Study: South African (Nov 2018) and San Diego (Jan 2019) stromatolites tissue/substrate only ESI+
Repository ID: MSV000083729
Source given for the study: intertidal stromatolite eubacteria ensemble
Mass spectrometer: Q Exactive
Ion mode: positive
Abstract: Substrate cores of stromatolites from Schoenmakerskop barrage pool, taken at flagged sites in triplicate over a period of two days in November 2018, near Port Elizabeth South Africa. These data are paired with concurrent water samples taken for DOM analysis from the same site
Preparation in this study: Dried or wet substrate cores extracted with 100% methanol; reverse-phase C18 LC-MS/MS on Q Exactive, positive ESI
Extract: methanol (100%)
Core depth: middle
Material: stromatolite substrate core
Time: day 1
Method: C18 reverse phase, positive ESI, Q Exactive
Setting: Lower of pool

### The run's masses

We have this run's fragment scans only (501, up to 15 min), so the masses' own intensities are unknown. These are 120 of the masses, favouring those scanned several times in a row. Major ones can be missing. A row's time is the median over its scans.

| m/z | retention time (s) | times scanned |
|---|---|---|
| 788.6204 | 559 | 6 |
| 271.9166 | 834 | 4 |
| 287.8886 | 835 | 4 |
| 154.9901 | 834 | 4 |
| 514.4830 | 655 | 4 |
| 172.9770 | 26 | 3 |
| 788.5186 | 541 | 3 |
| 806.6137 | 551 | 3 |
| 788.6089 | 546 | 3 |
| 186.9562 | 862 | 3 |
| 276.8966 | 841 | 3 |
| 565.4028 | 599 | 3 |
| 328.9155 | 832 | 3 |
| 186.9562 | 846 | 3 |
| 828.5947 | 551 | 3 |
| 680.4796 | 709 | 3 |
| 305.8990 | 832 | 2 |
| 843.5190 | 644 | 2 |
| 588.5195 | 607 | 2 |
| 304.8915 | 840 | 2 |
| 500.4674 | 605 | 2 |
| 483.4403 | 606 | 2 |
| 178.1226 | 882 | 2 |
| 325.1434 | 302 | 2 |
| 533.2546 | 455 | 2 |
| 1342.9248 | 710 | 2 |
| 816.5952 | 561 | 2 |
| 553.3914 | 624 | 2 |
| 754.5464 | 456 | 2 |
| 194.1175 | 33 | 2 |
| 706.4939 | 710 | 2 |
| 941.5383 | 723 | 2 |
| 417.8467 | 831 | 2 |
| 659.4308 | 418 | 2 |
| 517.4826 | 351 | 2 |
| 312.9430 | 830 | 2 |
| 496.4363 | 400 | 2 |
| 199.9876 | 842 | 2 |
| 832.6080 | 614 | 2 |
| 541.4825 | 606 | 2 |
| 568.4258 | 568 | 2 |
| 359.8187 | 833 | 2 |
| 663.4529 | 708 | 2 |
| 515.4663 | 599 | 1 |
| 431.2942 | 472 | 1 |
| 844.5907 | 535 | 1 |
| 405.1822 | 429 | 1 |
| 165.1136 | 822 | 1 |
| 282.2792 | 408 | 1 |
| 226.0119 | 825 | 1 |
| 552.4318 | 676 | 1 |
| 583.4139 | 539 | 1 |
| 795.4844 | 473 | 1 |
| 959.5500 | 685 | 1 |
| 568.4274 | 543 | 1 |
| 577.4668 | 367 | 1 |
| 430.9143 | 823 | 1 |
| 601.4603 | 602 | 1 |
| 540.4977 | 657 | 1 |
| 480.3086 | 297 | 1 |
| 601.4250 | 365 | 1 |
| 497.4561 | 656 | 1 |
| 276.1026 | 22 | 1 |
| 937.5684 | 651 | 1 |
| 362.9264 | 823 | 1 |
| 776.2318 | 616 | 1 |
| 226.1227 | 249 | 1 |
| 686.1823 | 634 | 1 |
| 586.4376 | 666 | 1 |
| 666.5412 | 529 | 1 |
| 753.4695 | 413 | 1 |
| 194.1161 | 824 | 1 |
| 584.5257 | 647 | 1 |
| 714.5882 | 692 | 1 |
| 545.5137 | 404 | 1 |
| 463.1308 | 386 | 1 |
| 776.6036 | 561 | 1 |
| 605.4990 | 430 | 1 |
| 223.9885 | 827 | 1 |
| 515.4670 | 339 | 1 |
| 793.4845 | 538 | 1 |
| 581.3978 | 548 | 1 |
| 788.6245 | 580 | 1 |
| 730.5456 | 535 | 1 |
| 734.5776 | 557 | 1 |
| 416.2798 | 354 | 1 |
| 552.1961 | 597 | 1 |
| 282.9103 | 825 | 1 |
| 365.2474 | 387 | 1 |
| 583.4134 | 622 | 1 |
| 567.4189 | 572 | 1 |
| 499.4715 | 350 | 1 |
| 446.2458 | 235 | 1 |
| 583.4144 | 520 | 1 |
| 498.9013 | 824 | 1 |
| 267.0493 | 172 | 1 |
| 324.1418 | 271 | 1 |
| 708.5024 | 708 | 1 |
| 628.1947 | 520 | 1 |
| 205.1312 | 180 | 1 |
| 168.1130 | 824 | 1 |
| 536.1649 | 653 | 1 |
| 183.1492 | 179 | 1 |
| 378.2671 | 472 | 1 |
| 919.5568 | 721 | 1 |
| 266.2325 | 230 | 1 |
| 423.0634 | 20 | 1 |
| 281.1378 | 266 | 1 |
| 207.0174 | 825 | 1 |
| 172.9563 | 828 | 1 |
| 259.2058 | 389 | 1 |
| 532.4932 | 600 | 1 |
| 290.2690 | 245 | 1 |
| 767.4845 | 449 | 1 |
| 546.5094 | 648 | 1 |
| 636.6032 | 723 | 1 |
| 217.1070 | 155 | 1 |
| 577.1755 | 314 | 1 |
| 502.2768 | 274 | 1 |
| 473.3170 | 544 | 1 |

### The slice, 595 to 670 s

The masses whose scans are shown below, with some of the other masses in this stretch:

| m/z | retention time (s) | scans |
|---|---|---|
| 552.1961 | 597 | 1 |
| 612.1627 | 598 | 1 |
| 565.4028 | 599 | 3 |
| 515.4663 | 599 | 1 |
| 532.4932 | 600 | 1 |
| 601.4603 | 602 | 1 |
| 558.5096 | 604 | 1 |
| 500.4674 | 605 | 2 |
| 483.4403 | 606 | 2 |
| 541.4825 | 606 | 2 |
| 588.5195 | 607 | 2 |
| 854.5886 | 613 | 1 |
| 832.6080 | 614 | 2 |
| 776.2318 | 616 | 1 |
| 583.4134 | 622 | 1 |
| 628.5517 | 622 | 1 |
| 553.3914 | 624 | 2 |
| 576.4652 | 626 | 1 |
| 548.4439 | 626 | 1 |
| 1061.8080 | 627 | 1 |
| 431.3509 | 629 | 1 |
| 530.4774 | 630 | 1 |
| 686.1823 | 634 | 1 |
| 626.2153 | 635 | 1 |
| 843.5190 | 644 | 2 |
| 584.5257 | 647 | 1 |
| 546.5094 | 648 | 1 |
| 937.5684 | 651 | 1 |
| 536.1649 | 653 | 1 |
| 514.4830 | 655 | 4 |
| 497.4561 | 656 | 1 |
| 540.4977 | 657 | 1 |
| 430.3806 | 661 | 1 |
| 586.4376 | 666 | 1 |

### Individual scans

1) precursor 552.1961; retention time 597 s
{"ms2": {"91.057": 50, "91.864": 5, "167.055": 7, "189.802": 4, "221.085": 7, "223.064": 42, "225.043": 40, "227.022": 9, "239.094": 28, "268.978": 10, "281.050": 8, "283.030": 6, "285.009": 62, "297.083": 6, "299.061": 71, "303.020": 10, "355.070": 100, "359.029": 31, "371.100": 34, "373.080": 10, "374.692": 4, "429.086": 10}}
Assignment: Likely siloxane background ion. (p = 0.95)

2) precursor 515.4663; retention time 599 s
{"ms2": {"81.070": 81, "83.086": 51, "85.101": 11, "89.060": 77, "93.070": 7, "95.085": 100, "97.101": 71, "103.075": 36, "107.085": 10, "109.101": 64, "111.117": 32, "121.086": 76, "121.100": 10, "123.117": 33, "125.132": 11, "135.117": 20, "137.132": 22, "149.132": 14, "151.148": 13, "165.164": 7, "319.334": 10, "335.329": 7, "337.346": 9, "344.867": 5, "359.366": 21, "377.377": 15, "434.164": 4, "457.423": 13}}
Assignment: Low-mass fragments fit 165.164 C12H21+, 125.132 C9H17+, 121.086 C5H13O3+, 111.117 C8H15+, 97.101 C7H13+, 89.060 C4H9O2+, 85.101 C6H13+, 83.086 C6H11+, 81.070 C6H9+. Possible markers: 89.060 (polyethylene glycol unit). Tentative formulas, best first: C31H63O5+ 0.43.

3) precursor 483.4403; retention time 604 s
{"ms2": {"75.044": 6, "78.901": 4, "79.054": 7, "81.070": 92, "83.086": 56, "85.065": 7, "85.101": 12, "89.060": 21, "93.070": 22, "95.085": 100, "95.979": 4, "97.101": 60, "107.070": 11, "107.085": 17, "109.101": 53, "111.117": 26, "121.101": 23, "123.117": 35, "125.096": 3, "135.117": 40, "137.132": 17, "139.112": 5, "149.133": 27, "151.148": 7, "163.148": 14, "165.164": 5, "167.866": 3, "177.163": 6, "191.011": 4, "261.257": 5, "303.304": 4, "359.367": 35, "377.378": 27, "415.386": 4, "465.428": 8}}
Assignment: Ion C30H59O4+, likely [M+H]+ of C30H58O4; structure open. (p = 0.87). Likely class: Glycerolipids.
Peaks: 75.044 C3H7O2+; 79.054 C6H7+; 81.070 C6H9+; 83.086 C6H11+; 85.065 C5H9O+; 85.101 C6H13+; 93.070 C7H9+; 95.085 C7H11+; 97.101 C7H13+; 107.070 C4H11O3+; 107.085 C8H11+; 109.101 C8H13+; 111.117 C8H15+; 121.101 C9H13+; 123.117 C9H15+; 135.117 C10H15+; 137.132 C10H17+; 139.112 C9H15O+; 149.133 C11H17+; 151.148 C11H19+; 163.148 C12H19+; 165.164 C12H21+; 177.163 C13H21+; 261.257 C19H33+; 377.378 C26H49O+ (C4H10O3 lost); 465.428 C30H57O3+ (H2O lost)

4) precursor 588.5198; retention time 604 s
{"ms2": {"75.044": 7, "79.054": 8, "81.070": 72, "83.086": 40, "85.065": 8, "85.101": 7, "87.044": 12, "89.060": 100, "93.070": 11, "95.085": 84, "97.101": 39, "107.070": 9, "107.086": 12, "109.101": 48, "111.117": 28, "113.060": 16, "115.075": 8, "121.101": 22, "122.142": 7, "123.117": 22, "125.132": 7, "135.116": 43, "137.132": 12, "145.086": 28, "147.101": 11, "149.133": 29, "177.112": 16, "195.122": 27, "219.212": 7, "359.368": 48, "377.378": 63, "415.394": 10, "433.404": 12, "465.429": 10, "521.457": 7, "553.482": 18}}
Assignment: Ion C34H70NO6+, likely [M+NH4]+ of C34H66O6; structure open. (p = 0.87).
Peaks: 75.044 C3H7O2+; 79.054 C6H7+; 81.070 C6H9+; 83.086 C6H11+; 85.065 C5H9O+; 85.101 C6H13+; 87.044 C4H7O2+; 93.070 C7H9+; 95.085 C7H11+; 97.101 C7H13+; 107.070 C4H11O3+; 107.086 C8H11+; 109.101 C8H13+; 111.117 C8H15+; 113.060 C6H9O2+; 115.075 C6H11O2+; 121.101 C9H13+; 123.117 C9H15+; 125.132 C9H17+; 135.116 C10H15+; 137.132 C10H17+; 145.086 C7H13O3+; 147.101 C7H15O3+; 149.133 C11H17+; 195.122 C8H19O5+; 219.212 C16H27+; 521.457 C33H61O4+; 553.482 C34H65O5+ (H2O + NH3 lost)

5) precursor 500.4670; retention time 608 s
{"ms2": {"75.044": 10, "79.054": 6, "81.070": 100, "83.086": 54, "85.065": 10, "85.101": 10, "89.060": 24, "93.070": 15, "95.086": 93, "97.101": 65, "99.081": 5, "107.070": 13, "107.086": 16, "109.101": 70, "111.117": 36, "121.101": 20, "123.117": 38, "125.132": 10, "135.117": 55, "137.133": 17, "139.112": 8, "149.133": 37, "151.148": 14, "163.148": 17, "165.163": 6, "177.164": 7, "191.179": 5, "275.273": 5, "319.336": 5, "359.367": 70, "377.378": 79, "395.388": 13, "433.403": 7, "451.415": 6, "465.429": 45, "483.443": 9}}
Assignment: Elutes with scan 3, and the two masses fit one molecule, C30H58O4, as [M+H]+ there and [M+NH4]+ here. That would make the ion C30H62NO4+.
Peaks: 75.044 C3H7O2+; 79.054 C6H7+; 81.070 C6H9+; 83.086 C6H11+; 85.065 C5H9O+; 85.101 C6H13+; 93.070 C7H9+; 95.086 C7H11+; 97.101 C7H13+; 99.081 C6H11O+; 107.070 C4H11O3+; 107.086 C8H11+; 109.101 C8H13+; 111.117 C8H15+; 121.101 C9H13+; 123.117 C9H15+; 125.132 C9H17+; 135.117 C10H15+; 137.133 C10H17+; 139.112 C9H15O+; 149.133 C11H17+; 151.148 C11H19+; 163.148 C12H19+; 165.163 C12H21+; 177.164 C13H21+; 191.179 C14H23+; 395.388 C26H51O2+ (C4H11NO2 lost); 433.403 C29H53O2+; 451.415 C29H55O3+; 465.429 C30H57O3+ (H2O + NH3 lost); 483.443 C30H59O4+ (NH3 lost)

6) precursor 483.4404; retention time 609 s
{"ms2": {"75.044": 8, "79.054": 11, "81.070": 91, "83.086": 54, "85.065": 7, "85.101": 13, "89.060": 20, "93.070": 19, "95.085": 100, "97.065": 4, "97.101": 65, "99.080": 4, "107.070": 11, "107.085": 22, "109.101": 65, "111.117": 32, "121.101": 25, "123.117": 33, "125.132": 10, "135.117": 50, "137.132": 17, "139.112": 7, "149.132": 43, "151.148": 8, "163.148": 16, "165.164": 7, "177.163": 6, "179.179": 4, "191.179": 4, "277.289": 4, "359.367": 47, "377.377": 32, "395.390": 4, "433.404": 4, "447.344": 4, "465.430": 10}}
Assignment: Ion C30H59O4+, likely [M+H]+ of C30H58O4; structure open. (p = 0.87).
Peaks: 75.044 C3H7O2+; 79.054 C6H7+; 81.070 C6H9+; 83.086 C6H11+; 85.065 C5H9O+; 85.101 C6H13+; 93.070 C7H9+; 95.085 C7H11+; 97.065 C6H9O+; 97.101 C7H13+; 99.080 C6H11O+; 107.070 C4H11O3+; 107.085 C8H11+; 109.101 C8H13+; 111.117 C8H15+; 121.101 C9H13+; 123.117 C9H15+; 125.132 C9H17+; 135.117 C10H15+; 137.132 C10H17+; 139.112 C9H15O+; 149.132 C11H17+; 151.148 C11H19+; 163.148 C12H19+; 165.164 C12H21+; 177.163 C13H21+; 179.179 C13H23+; 191.179 C14H23+; 277.289 C20H37+; 377.377 C26H49O+ (C4H10O3 lost); 395.390 C26H51O2+ (C4H8O2 lost); 465.430 C30H57O3+ (H2O lost)

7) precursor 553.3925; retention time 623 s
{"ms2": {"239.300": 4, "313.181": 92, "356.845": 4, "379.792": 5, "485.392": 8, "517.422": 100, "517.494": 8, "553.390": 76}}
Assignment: The ion is C30H58NaO5S+. This ion alone may not settle the call.

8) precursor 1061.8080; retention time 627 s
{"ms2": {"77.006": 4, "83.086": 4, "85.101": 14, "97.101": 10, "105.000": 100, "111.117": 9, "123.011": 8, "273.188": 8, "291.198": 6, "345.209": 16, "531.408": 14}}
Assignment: Tentative composition C60H117O10S2+. (p = 0.58).
Peaks: 77.006 C2H5OS+; 85.101 C6H13+; 97.101 C7H13+; 105.000 C3H5O2S+; 111.117 C8H15+; 123.011 C3H7O3S+; 273.188 C15H29O2S+

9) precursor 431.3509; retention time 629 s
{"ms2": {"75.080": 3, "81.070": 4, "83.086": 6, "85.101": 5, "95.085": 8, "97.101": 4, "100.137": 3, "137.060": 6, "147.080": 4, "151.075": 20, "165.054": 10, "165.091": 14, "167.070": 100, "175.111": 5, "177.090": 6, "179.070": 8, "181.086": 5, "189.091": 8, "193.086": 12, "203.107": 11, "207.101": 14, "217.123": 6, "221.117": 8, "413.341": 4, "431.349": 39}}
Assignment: Ion C28H47O3+, likely [M+H]+ of C28H46O3; structure open. (p = 0.74).
Peaks: 81.070 C6H9+; 83.086 C6H11+; 85.101 C6H13+; 95.085 C7H11+; 97.101 C7H13+; 137.060 C8H9O2+; 147.080 C10H11O+; 151.075 C9H11O2+; 165.054 C9H9O3+; 165.091 C10H13O2+; 167.070 C9H11O3+; 175.111 C12H15O+; 177.090 C11H13O2+; 179.070 C10H11O3+; 181.086 C10H13O3+; 189.091 C12H13O2+; 193.086 C11H13O3+; 203.107 C13H15O2+; 207.101 C12H15O3+; 217.123 C14H17O2+; 221.117 C13H17O3+; 413.341 C28H45O2+ (H2O lost); 431.349 C28H47O3+ precursor
Structure candidates for C28H46O3 [M+H]+, most likely first: 25% CC(=CCC1=C(O)C(C)=C(C)C(=O)C1=O)CCCC(C)CCCC(C)CCCC(C)C; 19% CC1=C(C)C2=C(CCC(C)(CCCC(C)CCCC(C)CCCC(C)C)O2)C(=O)C1=O; 3% 2-hexadecyl-2,7,8-trimethyl-3,4-dihydrochromene-5,6-dione, CCCCCCCCCCCCCCCCC1(C)CCC2=C(O1)C(C)=C(C)C(=O)C2=O; 53% something else

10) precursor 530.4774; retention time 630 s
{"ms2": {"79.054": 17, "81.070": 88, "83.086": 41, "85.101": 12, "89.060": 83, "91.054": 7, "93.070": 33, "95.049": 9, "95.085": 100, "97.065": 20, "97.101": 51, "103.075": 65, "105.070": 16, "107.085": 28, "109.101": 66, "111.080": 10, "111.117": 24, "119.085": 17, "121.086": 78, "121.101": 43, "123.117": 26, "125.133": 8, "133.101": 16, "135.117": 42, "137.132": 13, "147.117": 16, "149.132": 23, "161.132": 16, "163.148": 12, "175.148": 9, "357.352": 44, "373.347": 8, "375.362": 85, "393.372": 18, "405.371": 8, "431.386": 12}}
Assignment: Ion C31H64NO5+, likely [M+NH4]+ of C31H60O5; structure open. (p = 0.76).
Peaks: 79.054 C6H7+; 81.070 C6H9+; 83.086 C6H11+; 85.101 C6H13+; 91.054 C7H7+; 93.070 C7H9+; 95.049 C6H7O+; 95.085 C7H11+; 97.065 C6H9O+; 97.101 C7H13+; 103.075 C5H11O2+; 105.070 C8H9+; 107.085 C8H11+; 109.101 C8H13+; 111.080 C7H11O+; 111.117 C8H15+; 119.085 C9H11+; 121.086 C5H13O3+; 121.101 C9H13+; 123.117 C9H15+; 125.133 C9H17+; 133.101 C10H13+; 135.117 C10H15+; 137.132 C10H17+; 147.117 C11H15+; 149.132 C11H17+; 161.132 C12H17+; 163.148 C12H19+; 175.148 C13H19+; 431.386 C29H51O2+

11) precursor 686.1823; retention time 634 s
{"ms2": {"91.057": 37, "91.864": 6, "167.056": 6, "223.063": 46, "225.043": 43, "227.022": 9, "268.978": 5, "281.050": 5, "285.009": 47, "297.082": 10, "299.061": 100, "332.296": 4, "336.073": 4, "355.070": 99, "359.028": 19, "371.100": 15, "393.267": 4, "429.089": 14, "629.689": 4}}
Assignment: Likely siloxane background ion. (p = 0.95)

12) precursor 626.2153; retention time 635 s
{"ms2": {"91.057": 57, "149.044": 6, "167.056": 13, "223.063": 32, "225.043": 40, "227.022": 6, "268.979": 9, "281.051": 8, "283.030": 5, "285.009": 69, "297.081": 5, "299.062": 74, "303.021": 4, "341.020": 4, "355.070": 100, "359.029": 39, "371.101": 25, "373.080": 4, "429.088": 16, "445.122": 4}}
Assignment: Likely siloxane background ion. (p = 0.95)

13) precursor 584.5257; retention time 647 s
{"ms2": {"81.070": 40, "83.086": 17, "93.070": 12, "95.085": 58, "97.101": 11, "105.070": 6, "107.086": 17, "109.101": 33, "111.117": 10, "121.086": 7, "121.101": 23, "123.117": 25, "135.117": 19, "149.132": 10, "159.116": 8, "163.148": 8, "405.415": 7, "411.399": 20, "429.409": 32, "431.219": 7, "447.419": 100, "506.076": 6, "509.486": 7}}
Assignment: Ion C35H70NO5+, likely [M+NH4]+ of C35H66O5; structure open. A better scan would help confirm this. (p = 0.72).
Peaks: 81.070 C6H9+; 83.086 C6H11+; 93.070 C7H9+; 95.085 C7H11+; 97.101 C7H13+; 105.070 C8H9+; 107.086 C8H11+; 109.101 C8H13+; 111.117 C8H15+; 121.086 C5H13O3+; 121.101 C9H13+; 123.117 C9H15+; 135.117 C10H15+; 149.132 C11H17+; 159.116 C12H15+; 163.148 C12H19+

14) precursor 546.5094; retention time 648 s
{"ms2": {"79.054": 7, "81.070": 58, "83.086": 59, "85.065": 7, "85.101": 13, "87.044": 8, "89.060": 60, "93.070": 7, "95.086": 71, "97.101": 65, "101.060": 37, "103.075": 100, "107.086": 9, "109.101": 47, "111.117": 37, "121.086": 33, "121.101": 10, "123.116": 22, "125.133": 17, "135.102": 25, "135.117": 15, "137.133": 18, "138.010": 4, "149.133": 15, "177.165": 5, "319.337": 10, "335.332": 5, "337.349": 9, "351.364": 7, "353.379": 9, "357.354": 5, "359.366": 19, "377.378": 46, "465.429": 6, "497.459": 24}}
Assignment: Tentative formulas, best first: C32H68NO5+ 0.66. The first would be C32H64O5 as [M+NH4]+. If C32H68NO5+: assigned product ions: 497.459 C31H61O4+, 465.429 C30H57O3+, 353.379 C24H49O+, 177.165 C13H21+, 149.133 C11H17+, 137.133 C10H17+, 135.117 C10H15+, 135.102 C6H15O3+, 125.133 C9H17+, 123.116 C9H15+, 121.101 C9H13+, 121.086 C5H13O3+, 111.117 C8H15+, 109.101 C8H13+, 107.086 C8H11+, 103.075 C5H11O2+, 101.060 C5H9O2+, 97.101 C7H13+, 95.086 C7H11+, 93.070 C7H9+, 87.044 C4H7O2+, 85.101 C6H13+, 85.065 C5H9O+, 83.086 C6H11+, 81.070 C6H9+, 79.054 C6H7+.

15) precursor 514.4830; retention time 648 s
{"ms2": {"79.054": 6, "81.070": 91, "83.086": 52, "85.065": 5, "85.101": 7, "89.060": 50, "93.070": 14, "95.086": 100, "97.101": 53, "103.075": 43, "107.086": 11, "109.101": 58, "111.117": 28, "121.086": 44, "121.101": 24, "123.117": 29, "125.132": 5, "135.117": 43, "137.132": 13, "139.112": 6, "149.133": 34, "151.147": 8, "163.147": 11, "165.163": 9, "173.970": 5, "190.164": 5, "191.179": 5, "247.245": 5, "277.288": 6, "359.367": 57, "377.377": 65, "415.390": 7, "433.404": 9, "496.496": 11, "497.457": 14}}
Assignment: Ion C31H64NO4+, likely [M+NH4]+ of C31H60O4; structure open. (p = 0.80).
Peaks: 79.054 C6H7+; 81.070 C6H9+; 83.086 C6H11+; 85.065 C5H9O+; 85.101 C6H13+; 93.070 C7H9+; 95.086 C7H11+; 97.101 C7H13+; 103.075 C5H11O2+; 107.086 C8H11+; 109.101 C8H13+; 111.117 C8H15+; 121.086 C5H13O3+; 121.101 C9H13+; 123.117 C9H15+; 125.132 C9H17+; 135.117 C10H15+; 137.132 C10H17+; 139.112 C9H15O+; 149.133 C11H17+; 151.147 C11H19+; 163.147 C12H19+; 165.163 C12H21+; 191.179 C14H23+; 277.288 C20H37+; 415.390 C29H51O+; 433.404 C29H53O2+; 497.457 C31H61O4+ (NH3 lost)
Structure candidates for C31H60O4 [M+NH4]+, most likely first: 9% CCCCCCCCC=CCCCCCCCCCCCCCCCC(=O)OC(COC)COC (in silico); 5% CCCCCCCCC=CCCCCCCCCCCCCCCCC(=O)OCC(COC)OC (in silico); 86% something else

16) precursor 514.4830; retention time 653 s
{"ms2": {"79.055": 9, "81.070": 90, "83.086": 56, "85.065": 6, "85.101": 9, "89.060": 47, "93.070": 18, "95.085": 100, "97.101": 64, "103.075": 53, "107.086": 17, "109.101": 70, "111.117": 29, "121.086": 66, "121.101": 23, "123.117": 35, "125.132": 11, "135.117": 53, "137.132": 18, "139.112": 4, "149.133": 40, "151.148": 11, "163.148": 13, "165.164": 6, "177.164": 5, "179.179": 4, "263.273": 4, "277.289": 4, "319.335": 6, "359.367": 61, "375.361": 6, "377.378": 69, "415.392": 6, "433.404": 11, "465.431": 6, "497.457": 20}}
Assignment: Ion C31H64NO4+, likely [M+NH4]+ of C31H60O4; structure open. (p = 0.80).
Peaks: 79.055 C6H7+; 81.070 C6H9+; 83.086 C6H11+; 85.065 C5H9O+; 85.101 C6H13+; 93.070 C7H9+; 95.085 C7H11+; 97.101 C7H13+; 103.075 C5H11O2+; 107.086 C8H11+; 109.101 C8H13+; 111.117 C8H15+; 121.086 C5H13O3+; 121.101 C9H13+; 123.117 C9H15+; 125.132 C9H17+; 135.117 C10H15+; 137.132 C10H17+; 149.133 C11H17+; 151.148 C11H19+; 163.148 C12H19+; 165.164 C12H21+; 177.164 C13H21+; 263.273 C19H35+; 415.392 C29H51O+; 433.404 C29H53O2+; 465.431 C30H57O3+; 497.457 C31H61O4+ (NH3 lost)
Structure candidates for C31H60O4 [M+NH4]+, most likely first: 9% CCCCCCCCC=CCCCCCCCCCCCCCCCC(=O)OC(COC)COC (in silico); 5% CCCCCCCCC=CCCCCCCCCCCCCCCCC(=O)OCC(COC)OC (in silico); 86% something else

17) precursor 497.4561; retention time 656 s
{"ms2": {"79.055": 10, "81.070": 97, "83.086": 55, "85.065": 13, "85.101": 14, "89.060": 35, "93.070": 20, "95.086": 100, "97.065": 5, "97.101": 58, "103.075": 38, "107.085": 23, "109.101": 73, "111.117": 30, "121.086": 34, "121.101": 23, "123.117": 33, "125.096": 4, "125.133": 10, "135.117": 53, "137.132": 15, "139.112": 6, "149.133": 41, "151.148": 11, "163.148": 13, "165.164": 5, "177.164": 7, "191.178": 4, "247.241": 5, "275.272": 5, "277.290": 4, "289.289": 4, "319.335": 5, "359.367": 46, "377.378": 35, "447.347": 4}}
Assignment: Appears at about the same time as scan 15, and together they fit one molecule, C31H60O4, as [M+NH4]+ there and [M+H]+ here. So this ion is probably C31H61O4+.
Peaks: 79.055 C6H7+; 81.070 C6H9+; 83.086 C6H11+; 85.065 C5H9O+; 85.101 C6H13+; 93.070 C7H9+; 95.086 C7H11+; 97.065 C6H9O+; 97.101 C7H13+; 103.075 C5H11O2+; 107.085 C8H11+; 109.101 C8H13+; 111.117 C8H15+; 121.086 C5H13O3+; 121.101 C9H13+; 123.117 C9H15+; 125.096 C8H13O+; 125.133 C9H17+; 135.117 C10H15+; 137.132 C10H17+; 139.112 C9H15O+; 149.133 C11H17+; 151.148 C11H19+; 163.148 C12H19+; 165.164 C12H21+; 177.164 C13H21+; 191.178 C14H23+; 247.241 C18H31+; 277.290 C20H37+; 319.335 C23H43+ (C8H18O4 lost); 377.378 C26H49O+ (C5H12O3 lost)

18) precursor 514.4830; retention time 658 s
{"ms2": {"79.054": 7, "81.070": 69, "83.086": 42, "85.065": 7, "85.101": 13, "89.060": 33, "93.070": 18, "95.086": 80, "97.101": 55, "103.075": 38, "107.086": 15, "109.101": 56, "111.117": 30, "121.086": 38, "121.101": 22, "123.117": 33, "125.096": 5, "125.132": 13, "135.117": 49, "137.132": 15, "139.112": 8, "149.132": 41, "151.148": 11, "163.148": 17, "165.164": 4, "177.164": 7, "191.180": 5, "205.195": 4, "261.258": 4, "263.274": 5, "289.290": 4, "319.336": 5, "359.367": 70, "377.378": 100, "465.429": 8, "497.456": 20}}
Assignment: Tentative composition C31H64NO4+. (p = 0.81).
Peaks: 79.054 C6H7+; 81.070 C6H9+; 83.086 C6H11+; 85.065 C5H9O+; 85.101 C6H13+; 93.070 C7H9+; 95.086 C7H11+; 97.101 C7H13+; 103.075 C5H11O2+; 107.086 C8H11+; 109.101 C8H13+; 111.117 C8H15+; 121.086 C5H13O3+; 121.101 C9H13+; 123.117 C9H15+; 125.096 C8H13O+; 125.132 C9H17+; 135.117 C10H15+; 137.132 C10H17+; 139.112 C9H15O+; 149.132 C11H17+; 151.148 C11H19+; 163.148 C12H19+; 165.164 C12H21+; 177.164 C13H21+; 191.180 C14H23+; 205.195 C15H25+; 263.274 C19H35+; 465.429 C30H57O3+; 497.456 C31H61O4+ (NH3 lost)

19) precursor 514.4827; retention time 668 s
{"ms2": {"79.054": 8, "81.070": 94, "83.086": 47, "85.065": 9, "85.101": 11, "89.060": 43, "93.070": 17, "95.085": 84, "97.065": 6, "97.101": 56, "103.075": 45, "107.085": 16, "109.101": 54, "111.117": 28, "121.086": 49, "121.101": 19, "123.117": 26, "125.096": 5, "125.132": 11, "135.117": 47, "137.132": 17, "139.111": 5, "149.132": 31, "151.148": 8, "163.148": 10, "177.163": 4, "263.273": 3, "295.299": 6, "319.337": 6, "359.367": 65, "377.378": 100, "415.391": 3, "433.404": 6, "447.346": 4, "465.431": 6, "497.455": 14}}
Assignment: Tentative composition C31H64NO4+. (p = 0.81).
Peaks: 79.054 C6H7+; 81.070 C6H9+; 83.086 C6H11+; 85.065 C5H9O+; 85.101 C6H13+; 93.070 C7H9+; 95.085 C7H11+; 97.065 C6H9O+; 97.101 C7H13+; 103.075 C5H11O2+; 107.085 C8H11+; 109.101 C8H13+; 111.117 C8H15+; 121.086 C5H13O3+; 121.101 C9H13+; 123.117 C9H15+; 125.096 C8H13O+; 125.132 C9H17+; 135.117 C10H15+; 137.132 C10H17+; 139.111 C9H15O+; 149.132 C11H17+; 151.148 C11H19+; 163.148 C12H19+; 295.299 C20H39O+; 433.404 C29H53O2+; 465.431 C30H57O3+; 497.455 C31H61O4+ (NH3 lost)

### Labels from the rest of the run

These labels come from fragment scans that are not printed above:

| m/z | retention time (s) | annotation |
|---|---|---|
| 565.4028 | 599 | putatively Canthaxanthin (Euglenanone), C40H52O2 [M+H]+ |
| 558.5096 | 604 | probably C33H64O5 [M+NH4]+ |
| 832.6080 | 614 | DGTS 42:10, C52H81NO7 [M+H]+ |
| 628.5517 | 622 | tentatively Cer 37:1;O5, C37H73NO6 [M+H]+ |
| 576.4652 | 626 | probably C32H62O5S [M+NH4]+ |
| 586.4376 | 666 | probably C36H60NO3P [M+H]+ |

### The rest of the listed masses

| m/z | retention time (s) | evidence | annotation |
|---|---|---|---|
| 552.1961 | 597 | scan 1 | probably a siloxane background ion |
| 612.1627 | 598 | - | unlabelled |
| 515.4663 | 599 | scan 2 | unlabelled |
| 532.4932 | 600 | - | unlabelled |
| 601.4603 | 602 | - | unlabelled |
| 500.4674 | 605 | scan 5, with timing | probably [M+NH4]+ of the molecule that gives 483.4403 (C30H58O4) |
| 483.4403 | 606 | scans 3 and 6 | probably C30H58O4 [M+H]+ |
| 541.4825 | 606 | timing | probably [M+H]+ of the molecule that gives 558.5096 (C33H64O5) |
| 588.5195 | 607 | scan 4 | probably C34H66O6 [M+NH4]+ |
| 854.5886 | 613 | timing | probably [M+Na]+ of the molecule that gives 832.6080 (DGTS 42:10) |
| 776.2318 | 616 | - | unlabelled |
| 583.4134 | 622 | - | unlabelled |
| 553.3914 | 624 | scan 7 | probably C30H58NaO5S+ |
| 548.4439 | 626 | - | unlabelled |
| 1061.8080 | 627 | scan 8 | tentatively C60H117O10S2+ |
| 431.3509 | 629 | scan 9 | probably C28H46O3 [M+H]+ |
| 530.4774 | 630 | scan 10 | probably C31H60O5 [M+NH4]+ |
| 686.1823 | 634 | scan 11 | probably a siloxane background ion |
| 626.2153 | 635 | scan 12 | probably a siloxane background ion |
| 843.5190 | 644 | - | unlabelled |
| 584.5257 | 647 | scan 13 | probably C35H66O5 [M+NH4]+ |
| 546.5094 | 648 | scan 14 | unlabelled |
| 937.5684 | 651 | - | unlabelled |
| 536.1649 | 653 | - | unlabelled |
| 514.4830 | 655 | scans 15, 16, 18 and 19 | probably C31H60O4 [M+NH4]+ |
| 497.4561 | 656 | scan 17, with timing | probably [M+H]+ of the molecule that gives 514.4830 (C31H60O4) |
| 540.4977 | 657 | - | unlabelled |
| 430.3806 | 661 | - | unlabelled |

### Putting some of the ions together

- At 604 s, 2 masses probably come from one molecule, C33H64O5: 558.5096 [M+NH4]+ and 541.4825 [M+H]+.
- At 606 s, 2 masses probably come from one molecule, C30H58O4: 483.4403 [M+H]+ and 500.4674 [M+NH4]+.
- At 614 s, 2 masses probably come from one molecule, DGTS 42:10 (C52H81NO7): 832.6080 [M+H]+ and 854.5886 [M+Na]+.
- At 655 s, 2 masses probably come from one molecule, C31H60O4: 514.4830 [M+NH4]+ and 497.4561 [M+H]+.